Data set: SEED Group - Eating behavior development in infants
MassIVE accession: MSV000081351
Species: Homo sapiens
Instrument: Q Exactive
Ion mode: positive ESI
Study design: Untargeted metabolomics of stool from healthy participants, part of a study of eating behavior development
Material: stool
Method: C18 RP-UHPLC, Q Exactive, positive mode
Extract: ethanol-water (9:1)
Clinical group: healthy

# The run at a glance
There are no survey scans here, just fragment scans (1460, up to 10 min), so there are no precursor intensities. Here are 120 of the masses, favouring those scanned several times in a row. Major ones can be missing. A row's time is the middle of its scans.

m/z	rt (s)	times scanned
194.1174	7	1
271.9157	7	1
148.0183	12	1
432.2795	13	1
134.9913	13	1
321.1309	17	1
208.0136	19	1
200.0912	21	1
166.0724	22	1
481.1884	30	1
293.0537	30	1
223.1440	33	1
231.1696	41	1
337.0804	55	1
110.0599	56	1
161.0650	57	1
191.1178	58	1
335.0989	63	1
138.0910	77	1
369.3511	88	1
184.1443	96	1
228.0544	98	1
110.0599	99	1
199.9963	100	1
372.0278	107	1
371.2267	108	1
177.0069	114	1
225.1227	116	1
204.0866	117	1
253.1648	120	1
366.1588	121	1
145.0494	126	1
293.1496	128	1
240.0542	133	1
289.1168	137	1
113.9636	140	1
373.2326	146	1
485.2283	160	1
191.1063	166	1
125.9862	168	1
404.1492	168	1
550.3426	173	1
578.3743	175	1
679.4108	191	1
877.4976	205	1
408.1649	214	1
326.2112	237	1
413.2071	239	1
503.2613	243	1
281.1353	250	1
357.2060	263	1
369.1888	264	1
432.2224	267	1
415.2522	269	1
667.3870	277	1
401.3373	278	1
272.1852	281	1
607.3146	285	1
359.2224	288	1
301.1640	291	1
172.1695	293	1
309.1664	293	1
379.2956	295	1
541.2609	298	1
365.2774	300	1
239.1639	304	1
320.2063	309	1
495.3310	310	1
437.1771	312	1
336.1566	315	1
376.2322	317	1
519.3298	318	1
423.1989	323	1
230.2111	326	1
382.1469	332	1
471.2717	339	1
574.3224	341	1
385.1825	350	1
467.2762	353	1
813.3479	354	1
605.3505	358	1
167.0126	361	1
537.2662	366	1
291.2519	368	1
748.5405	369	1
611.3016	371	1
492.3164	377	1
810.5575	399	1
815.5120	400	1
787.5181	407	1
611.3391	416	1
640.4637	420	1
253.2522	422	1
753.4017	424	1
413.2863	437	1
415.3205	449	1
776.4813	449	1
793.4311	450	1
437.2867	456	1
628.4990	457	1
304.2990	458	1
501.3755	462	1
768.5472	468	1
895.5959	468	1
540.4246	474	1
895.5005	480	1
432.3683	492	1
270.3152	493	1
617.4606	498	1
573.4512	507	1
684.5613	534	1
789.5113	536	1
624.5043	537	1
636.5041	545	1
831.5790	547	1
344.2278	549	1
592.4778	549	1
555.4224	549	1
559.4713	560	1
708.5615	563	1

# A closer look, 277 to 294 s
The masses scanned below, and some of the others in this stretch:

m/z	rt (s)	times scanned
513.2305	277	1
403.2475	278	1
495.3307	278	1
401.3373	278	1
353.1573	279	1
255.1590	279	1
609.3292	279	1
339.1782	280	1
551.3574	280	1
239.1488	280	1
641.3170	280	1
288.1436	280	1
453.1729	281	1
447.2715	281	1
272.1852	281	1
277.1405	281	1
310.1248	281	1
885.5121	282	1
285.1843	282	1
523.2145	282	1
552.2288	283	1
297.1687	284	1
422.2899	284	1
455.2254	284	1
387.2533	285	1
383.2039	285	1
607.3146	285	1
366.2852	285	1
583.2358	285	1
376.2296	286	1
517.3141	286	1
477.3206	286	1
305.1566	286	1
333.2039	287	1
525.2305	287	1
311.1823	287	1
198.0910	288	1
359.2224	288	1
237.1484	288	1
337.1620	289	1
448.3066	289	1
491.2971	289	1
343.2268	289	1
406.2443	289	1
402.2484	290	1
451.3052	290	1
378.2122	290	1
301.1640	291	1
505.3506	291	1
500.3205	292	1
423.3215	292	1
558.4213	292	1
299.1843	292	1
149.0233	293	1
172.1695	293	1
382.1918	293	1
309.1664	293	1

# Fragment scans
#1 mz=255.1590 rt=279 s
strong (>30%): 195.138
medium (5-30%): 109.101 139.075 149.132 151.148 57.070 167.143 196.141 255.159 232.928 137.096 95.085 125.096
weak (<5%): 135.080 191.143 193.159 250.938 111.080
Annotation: C14H23O4+; most likely C14H22O4 as [M+H]+. No structure assigned. (p = 0.90).
Fragment ions:
57.070 C4H9+ (loss of C10H14O4)
95.085 C7H11+ (loss of C7H12O4)
109.101 C8H13+ (loss of C6H10O4)
125.096 C8H13O+ (loss of C6H10O3)
135.080 C9H11O+ (loss of C5H12O3)
137.096 C9H13O+ (loss of C5H10O3)
139.075 C8H11O2+ (loss of C6H12O2)
149.132 C11H17+ (loss of C3H6O4)
151.148 C11H19+ (loss of C3H4O4)
167.143 C11H19O+ (loss of C3H4O3)
195.138 C12H19O2+ (loss of C2H4O2)
255.159 C14H23O4+ (precursor)

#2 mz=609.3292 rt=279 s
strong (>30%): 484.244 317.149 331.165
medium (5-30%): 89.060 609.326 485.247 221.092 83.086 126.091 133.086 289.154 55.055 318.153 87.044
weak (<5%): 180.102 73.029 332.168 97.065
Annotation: C33H45N4O7+; most likely C33H44N4O7 as [M+H]+. No structure assigned. (p = 0.97).
Fragment ions:
55.055 C4H7+
83.086 C6H11+
87.044 C4H7O2+
126.091 C7H12NO+
180.102 C10H14NO2+
221.092 C11H13N2O3+
289.154 C16H21N2O3+
317.149 C17H21N2O4+
331.165 C18H23N2O4+
484.244 C26H34N3O6+ (loss of C7H11NO)
609.326 C33H45N4O7+ (precursor)

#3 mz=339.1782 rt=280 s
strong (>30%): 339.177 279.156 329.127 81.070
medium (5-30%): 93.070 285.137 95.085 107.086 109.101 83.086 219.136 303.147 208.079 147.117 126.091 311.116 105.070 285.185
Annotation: Low-mass fragments fit 147.117 C11H15+, 126.091 C7H12NO+, 109.101 C8H13+, 107.086 C8H11+, 105.070 C8H9+, 95.085 C7H11+, 93.070 C7H9+, 83.086 C6H11+, 81.070 C6H9+.

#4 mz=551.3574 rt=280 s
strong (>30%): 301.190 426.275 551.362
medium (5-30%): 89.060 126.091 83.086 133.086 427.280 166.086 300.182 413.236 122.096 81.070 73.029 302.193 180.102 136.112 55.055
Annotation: Low-mass fragments fit 136.112 C9H14N+, 122.096 C8H12N+, 89.060 C4H9O2+, 83.086 C6H11+, 81.070 C6H9+, 73.029 C3H5O2+, 55.055 C4H7+. Often a marker: 89.060 (polyethylene glycol unit); isomers are possible.

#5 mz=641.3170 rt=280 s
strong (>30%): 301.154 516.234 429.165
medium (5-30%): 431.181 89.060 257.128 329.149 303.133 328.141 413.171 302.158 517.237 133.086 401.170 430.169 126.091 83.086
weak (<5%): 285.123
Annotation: Low-mass fragments fit 126.091 C7H12NO+, 89.060 C4H9O2+, 83.086 C6H11+. Often a marker: 89.060 (polyethylene glycol unit); isomers are possible.

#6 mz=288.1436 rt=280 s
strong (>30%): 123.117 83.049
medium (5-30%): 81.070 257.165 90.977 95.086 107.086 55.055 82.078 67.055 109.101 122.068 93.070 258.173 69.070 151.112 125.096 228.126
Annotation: Ion formula probably C13H22NO6+. (p = 0.51).
Fragment ions:
55.055 C4H7+
67.055 C5H7+
69.070 C5H9+
81.070 C6H9+
83.049 C5H7O+
93.070 C7H9+ (loss of C6H13NO6)
95.086 C7H11+ (loss of C6H11NO6)
107.086 C8H11+ (loss of C5H11NO6)
109.101 C8H13+ (loss of C5H9NO6)
123.117 C9H15+ (loss of C4H7NO6)
125.096 C8H13O+ (loss of C5H9NO5)
151.112 C10H15O+ (loss of C3H7NO5)

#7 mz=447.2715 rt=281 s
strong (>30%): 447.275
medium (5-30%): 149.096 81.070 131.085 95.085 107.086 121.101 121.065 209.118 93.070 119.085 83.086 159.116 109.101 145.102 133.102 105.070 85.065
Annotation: Ion formula probably C26H39O6+. This ion alone may not settle the call. (p = 0.51).
Fragment ions:
81.070 C6H9+
83.086 C6H11+
85.065 C5H9O+
93.070 C7H9+
95.085 C7H11+
105.070 C8H9+
107.086 C8H11+
109.101 C8H13+
119.085 C9H11+
121.065 C8H9O+
121.101 C9H13+
131.085 C10H11+
145.102 C11H13+
149.096 C10H13O+
159.116 C12H15+
209.118 C12H17O3+
447.275 C26H39O6+ (precursor)

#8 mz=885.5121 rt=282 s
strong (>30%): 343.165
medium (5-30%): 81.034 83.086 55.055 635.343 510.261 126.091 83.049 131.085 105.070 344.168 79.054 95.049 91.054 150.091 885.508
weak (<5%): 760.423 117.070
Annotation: Low-mass fragments fit 150.091 C9H12NO+, 131.085 C10H11+, 105.070 C8H9+, 91.054 C7H7+, 83.086 C6H11+, 83.049 C5H7O+, 81.034 C5H5O+, 79.054 C6H7+, 55.055 C4H7+.

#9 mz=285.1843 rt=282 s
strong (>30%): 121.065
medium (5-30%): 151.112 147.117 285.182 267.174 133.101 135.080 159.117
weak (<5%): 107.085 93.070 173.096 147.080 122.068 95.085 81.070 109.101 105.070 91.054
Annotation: Neutral formula C19H24O2 ([M+H]+); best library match Androsta-1,4-Dien-3,17-Dione, SMILES CC12C=CC(=O)C=C1CCC1C2CCC2(C)C(=O)CCC12.
Fragment ions:
81.070 C6H9+
91.054 C7H7+ (loss of C12H18O2)
93.070 C7H9+ (loss of C12H16O2)
95.085 C7H11+ (loss of C12H14O2)
105.070 C8H9+ (loss of C11H16O2)
107.085 C8H11+ (loss of C11H14O2)
109.101 C8H13+ (loss of C11H12O2)
121.065 C8H9O+ (loss of C11H16O)
135.080 C9H11O+ (loss of C10H14O)
147.080 C10H11O+ (loss of C9H14O)
147.117 C11H15+ (loss of C8H10O2)
151.112 C10H15O+ (loss of C9H10O)
159.117 C12H15+ (loss of C7H10O2)
173.096 C12H13O+ (loss of C7H12O)
267.174 C19H23O+ (loss of H2O)
285.182 C19H25O2+ (precursor)

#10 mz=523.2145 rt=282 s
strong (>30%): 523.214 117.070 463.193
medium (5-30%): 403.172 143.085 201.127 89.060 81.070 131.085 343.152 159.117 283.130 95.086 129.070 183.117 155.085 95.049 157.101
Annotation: C24H36NaO11+; most likely C24H36O11 as [M+Na]+. No structure assigned. (p = 0.95).
Fragment ions:
81.070 C6H9+
89.060 C4H9O2+
95.049 C6H7O+
95.086 C7H11+
117.070 C9H9+
129.070 C10H9+
131.085 C10H11+
143.085 C11H11+
155.085 C12H11+
157.101 C12H13+
159.117 C12H15+
183.117 C14H15+
201.127 C14H17O+
283.130 C16H20NaO3+
343.152 C18H24NaO5+ (loss of C6H12O6)
403.172 C20H28NaO7+ (loss of C4H8O4)
463.193 C22H32NaO9+ (loss of C2H4O2)
523.214 C24H36NaO11+ (precursor)

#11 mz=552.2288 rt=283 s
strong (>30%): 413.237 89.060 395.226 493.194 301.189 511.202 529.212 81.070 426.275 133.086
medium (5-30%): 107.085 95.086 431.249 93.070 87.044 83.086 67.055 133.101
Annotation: Formula only (level 4): ion C23H38NO14+; adduct uncertain.
Fragment ions:
67.055 C5H7+
81.070 C6H9+
83.086 C6H11+
87.044 C4H7O2+
89.060 C4H9O2+
93.070 C7H9+
95.086 C7H11+
107.085 C8H11+
395.226 C18H35O9+ (loss of C5H3NO5)
493.194 C21H33O13+ (loss of C2H5NO)
511.202 C21H35O14+ (loss of C2H3N)

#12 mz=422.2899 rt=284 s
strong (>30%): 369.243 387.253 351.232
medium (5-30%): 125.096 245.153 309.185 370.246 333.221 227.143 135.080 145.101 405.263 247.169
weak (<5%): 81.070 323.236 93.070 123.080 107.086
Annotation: C24H40NO5+; most likely C24H36O5 as [M+NH4]+. No structure assigned. (p = 0.98).
Fragment ions:
81.070 C6H9+
93.070 C7H9+
123.080 C8H11O+
125.096 C8H13O+
135.080 C9H11O+
145.101 C11H13+
227.143 C16H19O+
245.153 C16H21O2+ (loss of C8H19NO3)
247.169 C16H23O2+ (loss of C8H17NO3)
309.185 C21H25O2+
323.236 C23H31O+
333.221 C24H29O+
351.232 C24H31O2+
369.243 C24H33O3+ (loss of 2 H2O + NH3)
387.253 C24H35O4+ (loss of H2O + NH3)
405.263 C24H37O5+ (loss of NH3)

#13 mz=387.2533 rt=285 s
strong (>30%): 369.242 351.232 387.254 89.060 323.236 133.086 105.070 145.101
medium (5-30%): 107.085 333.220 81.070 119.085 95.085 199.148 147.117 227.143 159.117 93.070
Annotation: Elutes with scan 12, and the two masses fit one molecule, C24H36O5, as [M+NH4]+ there and [M+H-H2O]+ here. That would make the ion C24H35O4+.
Fragment ions:
81.070 C6H9+
93.070 C7H9+
95.085 C7H11+
105.070 C8H9+
107.085 C8H11+
119.085 C9H11+
145.101 C11H13+
147.117 C11H15+
159.117 C12H15+
199.148 C15H19+ (loss of C9H16O4)
227.143 C16H19O+ (loss of C8H16O3)
323.236 C23H31O+ (loss of CH2O2 + H2O)
333.220 C24H29O+ (loss of 3 H2O)
351.232 C24H31O2+ (loss of 2 H2O)
369.242 C24H33O3+ (loss of H2O)
387.254 C24H35O4+ (precursor)

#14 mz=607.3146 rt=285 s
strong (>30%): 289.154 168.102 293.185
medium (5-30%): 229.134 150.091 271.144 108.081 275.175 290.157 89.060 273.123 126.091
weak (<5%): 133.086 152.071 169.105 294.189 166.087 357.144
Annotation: C33H43N4O7+; most likely C33H42N4O7 as [M+H]+. No structure assigned. (p = 0.78).
Fragment ions:
108.081 C7H10N+
126.091 C7H12NO+
150.091 C9H12NO+
152.071 C8H10NO2+
168.102 C9H14NO2+
229.134 C14H17N2O+
271.144 C16H19N2O2+
273.123 C15H17N2O3+
275.175 C16H23N2O2+
289.154 C16H21N2O3+
293.185 C16H25N2O3+
Structure candidates for C33H42N4O7 [M+H]+, most likely first:
CC=C1C(=O)NC(Cc2[nH]c(Cc3[nH]c(C=C4NC(=O)C(C)C4CC)c(C)c3CCC(=O)O)c(CCC(=O)O)c2C)C1=CO 0.09
C=CC1=C(C)C(Cc2[nH]c(Cc3[nH]c(CC4NC(=O)C(C)=C4C(C)O)c(C)c3CCC(=O)O)c(CCC(=O)O)c2C)NC1=O (in silico) 0.04
C=CC1=C(C)C(Cc2[nH]c(Cc3[nH]c(CC4NC(=O)C(C)=C4CCO)c(C)c3CCC(=O)O)c(CCC(=O)O)c2C)NC1=O (in silico) 0.03
none of these 0.84

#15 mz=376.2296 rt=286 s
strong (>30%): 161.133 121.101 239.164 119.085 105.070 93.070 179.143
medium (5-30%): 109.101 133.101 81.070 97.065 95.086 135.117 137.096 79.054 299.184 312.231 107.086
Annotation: Candidate ion formulas, none certain: C16H35NNaO7+ 0.81. Top candidate: [M+Na]+ of C16H35NO7. If C16H35NNaO7+: fragment formulas: 299.184 C16H27O5+, 239.164 C14H23O3+, 179.143 C12H19O+, 161.133 C12H17+, 137.096 C9H13O+, 135.117 C10H15+, 121.101 C9H13+, 119.085 C9H11+, 109.101 C8H13+, 107.086 C8H11+, 105.070 C8H9+, 97.065 C6H9O+, 95.086 C7H11+, 93.070 C7H9+, 81.070 C6H9+, 79.054 C6H7+.

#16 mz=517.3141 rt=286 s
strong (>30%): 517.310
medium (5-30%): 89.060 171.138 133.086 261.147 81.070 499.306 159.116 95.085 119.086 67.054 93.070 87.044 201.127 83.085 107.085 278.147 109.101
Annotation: Low-mass fragments fit 159.116 C12H15+, 119.086 C9H11+, 109.101 C8H13+, 107.085 C8H11+, 95.085 C7H11+, 93.070 C7H9+, 89.060 C4H9O2+, 87.044 C4H7O2+, 83.085 C6H11+, 81.070 C6H9+, 67.054 C5H7+. Often a marker: 89.060 (polyethylene glycol unit); isomers are possible.

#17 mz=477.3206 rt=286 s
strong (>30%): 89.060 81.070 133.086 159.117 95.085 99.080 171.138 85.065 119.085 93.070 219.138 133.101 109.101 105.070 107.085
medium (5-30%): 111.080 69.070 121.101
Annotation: Composition C28H45O6+; not identified further. (p = 1.00).
Fragment ions:
69.070 C5H9+
81.070 C6H9+
85.065 C5H9O+
93.070 C7H9+
95.085 C7H11+
99.080 C6H11O+
105.070 C8H9+
107.085 C8H11+
109.101 C8H13+
111.080 C7H11O+
119.085 C9H11+
121.101 C9H13+
159.117 C12H15+
171.138 C10H19O2+
219.138 C14H19O2+

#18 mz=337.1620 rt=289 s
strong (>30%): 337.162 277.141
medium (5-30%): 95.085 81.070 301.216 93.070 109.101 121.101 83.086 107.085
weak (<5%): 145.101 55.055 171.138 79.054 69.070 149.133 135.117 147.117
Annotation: C16H26NaO6+; most likely C16H26O6 as [M+Na]+. No structure assigned. (p = 0.94).
Fragment ions:
55.055 C4H7+
69.070 C5H9+
79.054 C6H7+
81.070 C6H9+
83.086 C6H11+
93.070 C7H9+
95.085 C7H11+
107.085 C8H11+
109.101 C8H13+
121.101 C9H13+
135.117 C10H15+
145.101 C11H13+
147.117 C11H15+ (loss of C5H11NaO6)
149.133 C11H17+ (loss of C5H9NaO6)
171.138 C10H19O2+ (loss of C6H7NaO4)
277.141 C14H22NaO4+ (loss of C2H4O2)
337.162 C16H26NaO6+ (precursor)

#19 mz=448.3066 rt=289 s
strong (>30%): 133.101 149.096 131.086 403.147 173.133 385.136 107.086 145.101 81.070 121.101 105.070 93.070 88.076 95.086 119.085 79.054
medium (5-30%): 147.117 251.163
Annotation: C26H42NO5+; most likely C26H41NO5 as [M+H]+. No structure assigned. (p = 0.79). Likely class: Steroids and steroid derivatives. This scan alone may not settle the call.
Fragment ions:
79.054 C6H7+
81.070 C6H9+
88.076 C4H10NO+
93.070 C7H9+
95.086 C7H11+
105.070 C8H9+
107.086 C8H11+
119.085 C9H11+
121.101 C9H13+
131.086 C10H11+
145.101 C11H13+
147.117 C11H15+
149.096 C10H13O+
173.133 C13H17+
251.163 C15H23O3+ (loss of C11H19NO2)
Structure candidates for C26H41NO5 [M+H]+, most likely first:
CC(CCC(=O)NCC(=O)O)C1CCC2C3CCC4CC(O)CCC4(C)C3CC(=O)C12C (in silico) 0.10
none of these 0.90

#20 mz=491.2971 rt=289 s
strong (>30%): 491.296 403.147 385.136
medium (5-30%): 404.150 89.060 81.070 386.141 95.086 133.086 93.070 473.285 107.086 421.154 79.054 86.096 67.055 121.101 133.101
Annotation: Low-mass fragments fit 121.101 C9H13+, 107.086 C8H11+, 95.086 C7H11+, 93.070 C7H9+, 89.060 C4H9O2+, 86.096 C5H12N+, 81.070 C6H9+, 79.054 C6H7+, 67.055 C5H7+. Often a marker: 89.060 (polyethylene glycol unit), 86.096 (leucine or isoleucine immonium); isomers are possible.

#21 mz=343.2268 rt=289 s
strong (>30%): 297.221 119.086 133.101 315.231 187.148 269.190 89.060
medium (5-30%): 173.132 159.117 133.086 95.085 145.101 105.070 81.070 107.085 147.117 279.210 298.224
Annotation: Composition C22H31O3+; not identified further. (p = 1.00).
Fragment ions:
81.070 C6H9+
95.085 C7H11+
105.070 C8H9+
107.085 C8H11+
119.086 C9H11+
145.101 C11H13+ (loss of C11H18O3)
147.117 C11H15+ (loss of C11H16O3)
159.117 C12H15+ (loss of C10H16O3)
173.132 C13H17+ (loss of C9H14O3)
187.148 C14H19+ (loss of C8H12O3)
269.190 C19H25O+ (loss of C3H6O2)
279.210 C21H27+ (loss of CH2O2 + H2O)
297.221 C21H29O+ (loss of CH2O2)
315.231 C21H31O2+ (loss of CO)

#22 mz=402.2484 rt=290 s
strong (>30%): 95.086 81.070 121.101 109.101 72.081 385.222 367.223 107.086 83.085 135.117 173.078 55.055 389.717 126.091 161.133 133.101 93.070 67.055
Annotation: Ion formula probably C20H36NO7+. (p = 0.63).
Fragment ions:
55.055 C4H7+
67.055 C5H7+
81.070 C6H9+
83.085 C6H11+
93.070 C7H9+
95.086 C7H11+
107.086 C8H11+
109.101 C8H13+
121.101 C9H13+
135.117 C10H15+
161.133 C12H17+
385.222 C20H33O7+ (loss of NH3)

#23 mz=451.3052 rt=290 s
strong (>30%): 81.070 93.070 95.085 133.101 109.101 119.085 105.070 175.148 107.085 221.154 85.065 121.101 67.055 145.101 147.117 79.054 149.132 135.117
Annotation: Composition C26H43O6+; not identified further. (p = 0.95).
Fragment ions:
67.055 C5H7+
79.054 C6H7+
81.070 C6H9+
85.065 C5H9O+
93.070 C7H9+
95.085 C7H11+
105.070 C8H9+
107.085 C8H11+
109.101 C8H13+
119.085 C9H11+
121.101 C9H13+
135.117 C10H15+
145.101 C11H13+
147.117 C11H15+
149.132 C11H17+
175.148 C13H19+
221.154 C14H21O2+

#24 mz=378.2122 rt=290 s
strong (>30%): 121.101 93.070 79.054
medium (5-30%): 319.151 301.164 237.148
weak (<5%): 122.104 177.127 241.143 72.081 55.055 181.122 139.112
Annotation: C17H32NO8+; most likely C17H28O8 as [M+NH4]+. No structure assigned. (p = 0.99).
Fragment ions:
79.054 C6H7+
93.070 C7H9+
121.101 C9H13+
177.127 C12H17O+
237.148 C14H21O3+
301.164 C15H25O6+ (loss of C2H7NO2)
Structure candidates for C17H28O8 [M+NH4]+, most likely first:
4,6,8-triacetyloxynonan-2-yl acetate, CC(=O)OC(C)CC(CC(CC(C)OC(C)=O)OC(C)=O)OC(C)=O 0.21
[5-acetyloxy-3,3-bis(2-acetyloxyethyl)pentyl] acetate, CC(=O)OCCC(CCOC(C)=O)(CCOC(C)=O)CCOC(C)=O 0.14
[(2R,3R,4R,5S)-3,4,5-triacetyloxynonan-2-yl] acetate, CCCCC(OC(C)=O)C(OC(C)=O)C(OC(C)=O)C(C)OC(C)=O 0.06
none of these 0.59

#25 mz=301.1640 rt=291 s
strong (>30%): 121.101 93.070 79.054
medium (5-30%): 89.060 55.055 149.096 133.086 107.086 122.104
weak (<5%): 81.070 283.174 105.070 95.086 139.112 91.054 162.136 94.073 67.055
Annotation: C15H25O6+; most likely C15H24O6 as [M+H]+. No structure assigned. (p = 0.89).
Fragment ions:
55.055 C4H7+
79.054 C6H7+
81.070 C6H9+
89.060 C4H9O2+
93.070 C7H9+
95.086 C7H11+
105.070 C8H9+ (loss of C7H16O6)
107.086 C8H11+ (loss of C7H14O6)
121.101 C9H13+ (loss of C6H12O6)
149.096 C10H13O+ (loss of C5H12O5)

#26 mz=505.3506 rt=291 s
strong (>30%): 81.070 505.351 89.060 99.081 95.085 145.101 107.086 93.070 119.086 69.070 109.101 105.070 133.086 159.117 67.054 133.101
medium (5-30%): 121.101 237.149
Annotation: Low-mass fragments fit 159.117 C12H15+, 145.101 C11H13+, 121.101 C9H13+, 119.086 C9H11+, 109.101 C8H13+, 107.086 C8H11+, 105.070 C8H9+, 99.081 C6H11O+, 95.085 C7H11+, 93.070 C7H9+, 89.060 C4H9O2+, 81.070 C6H9+, 69.070 C5H9+, 67.054 C5H7+. Often a marker: 89.060 (polyethylene glycol unit); isomers are possible.

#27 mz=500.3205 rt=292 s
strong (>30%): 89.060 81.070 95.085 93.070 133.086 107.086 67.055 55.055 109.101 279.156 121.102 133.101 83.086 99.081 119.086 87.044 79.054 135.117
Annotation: Ion formula probably C26H46NO8+. (p = 0.87).
Fragment ions:
55.055 C4H7+
67.055 C5H7+
79.054 C6H7+
81.070 C6H9+
83.086 C6H11+
87.044 C4H7O2+
89.060 C4H9O2+
93.070 C7H9+
95.085 C7H11+
99.081 C6H11O+
107.086 C8H11+
109.101 C8H13+
119.086 C9H11+
121.102 C9H13+
135.117 C10H15+

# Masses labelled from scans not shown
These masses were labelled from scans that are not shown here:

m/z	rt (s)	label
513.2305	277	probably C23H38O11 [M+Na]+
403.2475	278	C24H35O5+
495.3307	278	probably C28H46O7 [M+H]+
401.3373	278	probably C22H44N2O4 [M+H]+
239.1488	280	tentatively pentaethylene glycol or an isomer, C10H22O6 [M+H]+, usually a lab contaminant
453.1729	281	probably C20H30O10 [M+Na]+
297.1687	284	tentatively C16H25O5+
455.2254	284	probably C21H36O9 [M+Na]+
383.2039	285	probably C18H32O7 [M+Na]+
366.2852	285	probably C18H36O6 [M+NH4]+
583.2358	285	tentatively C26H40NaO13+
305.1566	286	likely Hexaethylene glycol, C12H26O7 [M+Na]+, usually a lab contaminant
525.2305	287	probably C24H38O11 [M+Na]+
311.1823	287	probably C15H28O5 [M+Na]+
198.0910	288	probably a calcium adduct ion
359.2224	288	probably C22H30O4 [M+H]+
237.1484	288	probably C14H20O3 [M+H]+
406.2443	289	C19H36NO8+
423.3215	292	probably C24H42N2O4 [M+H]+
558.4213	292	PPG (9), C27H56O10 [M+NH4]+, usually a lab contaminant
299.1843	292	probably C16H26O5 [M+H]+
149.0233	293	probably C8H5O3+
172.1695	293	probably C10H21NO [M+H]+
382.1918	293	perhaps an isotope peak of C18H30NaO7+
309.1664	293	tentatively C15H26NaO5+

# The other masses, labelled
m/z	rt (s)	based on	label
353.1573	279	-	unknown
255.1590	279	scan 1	probably C14H22O4 [M+H]+
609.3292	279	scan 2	probably C33H44N4O7 [M+H]+
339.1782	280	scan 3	unknown
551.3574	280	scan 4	unknown
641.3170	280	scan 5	unknown
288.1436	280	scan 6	tentatively C13H22NO6+
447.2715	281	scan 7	tentatively C26H39O6+
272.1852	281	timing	probably [M+NH4]+ of the molecule that gives 255.1590 (C14H22O4)
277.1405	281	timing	probably [M+Na]+ of the molecule that gives 255.1590 (C14H22O4)
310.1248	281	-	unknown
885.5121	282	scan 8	unknown
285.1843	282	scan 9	putatively Androsta-1,4-Dien-3,17-Dione, C19H24O2 [M+H]+
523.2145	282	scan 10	probably C24H36O11 [M+Na]+
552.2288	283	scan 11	C23H38NO14+
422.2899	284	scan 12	probably C24H36O5 [M+NH4]+
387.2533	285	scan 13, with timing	probably [M+H-H2O]+ of the molecule that gives 422.2899 (C24H36O5)
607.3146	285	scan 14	probably C33H42N4O7 [M+H]+
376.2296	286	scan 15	unknown
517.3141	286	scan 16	unknown
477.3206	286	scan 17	C28H45O6+
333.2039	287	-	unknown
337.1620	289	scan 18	probably C16H26O6 [M+Na]+
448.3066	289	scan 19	probably C26H41NO5 [M+H]+
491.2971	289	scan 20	unknown
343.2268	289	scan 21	C22H31O3+
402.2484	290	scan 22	tentatively C20H36NO7+
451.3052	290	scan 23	C26H43O6+
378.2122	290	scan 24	probably C17H28O8 [M+NH4]+
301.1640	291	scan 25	probably C15H24O6 [M+H]+
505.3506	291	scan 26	unknown
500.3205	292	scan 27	tentatively C26H46NO8+

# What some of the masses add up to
- At 279 s, 3 masses probably come from one molecule, C14H22O4: 255.1590 [M+H]+, 277.1405 [M+Na]+ and 272.1852 [M+NH4]+.
- At 284 s, 2 masses probably come from one molecule, C24H36O5: 422.2899 [M+NH4]+ and 387.2533 [M+H-H2O]+.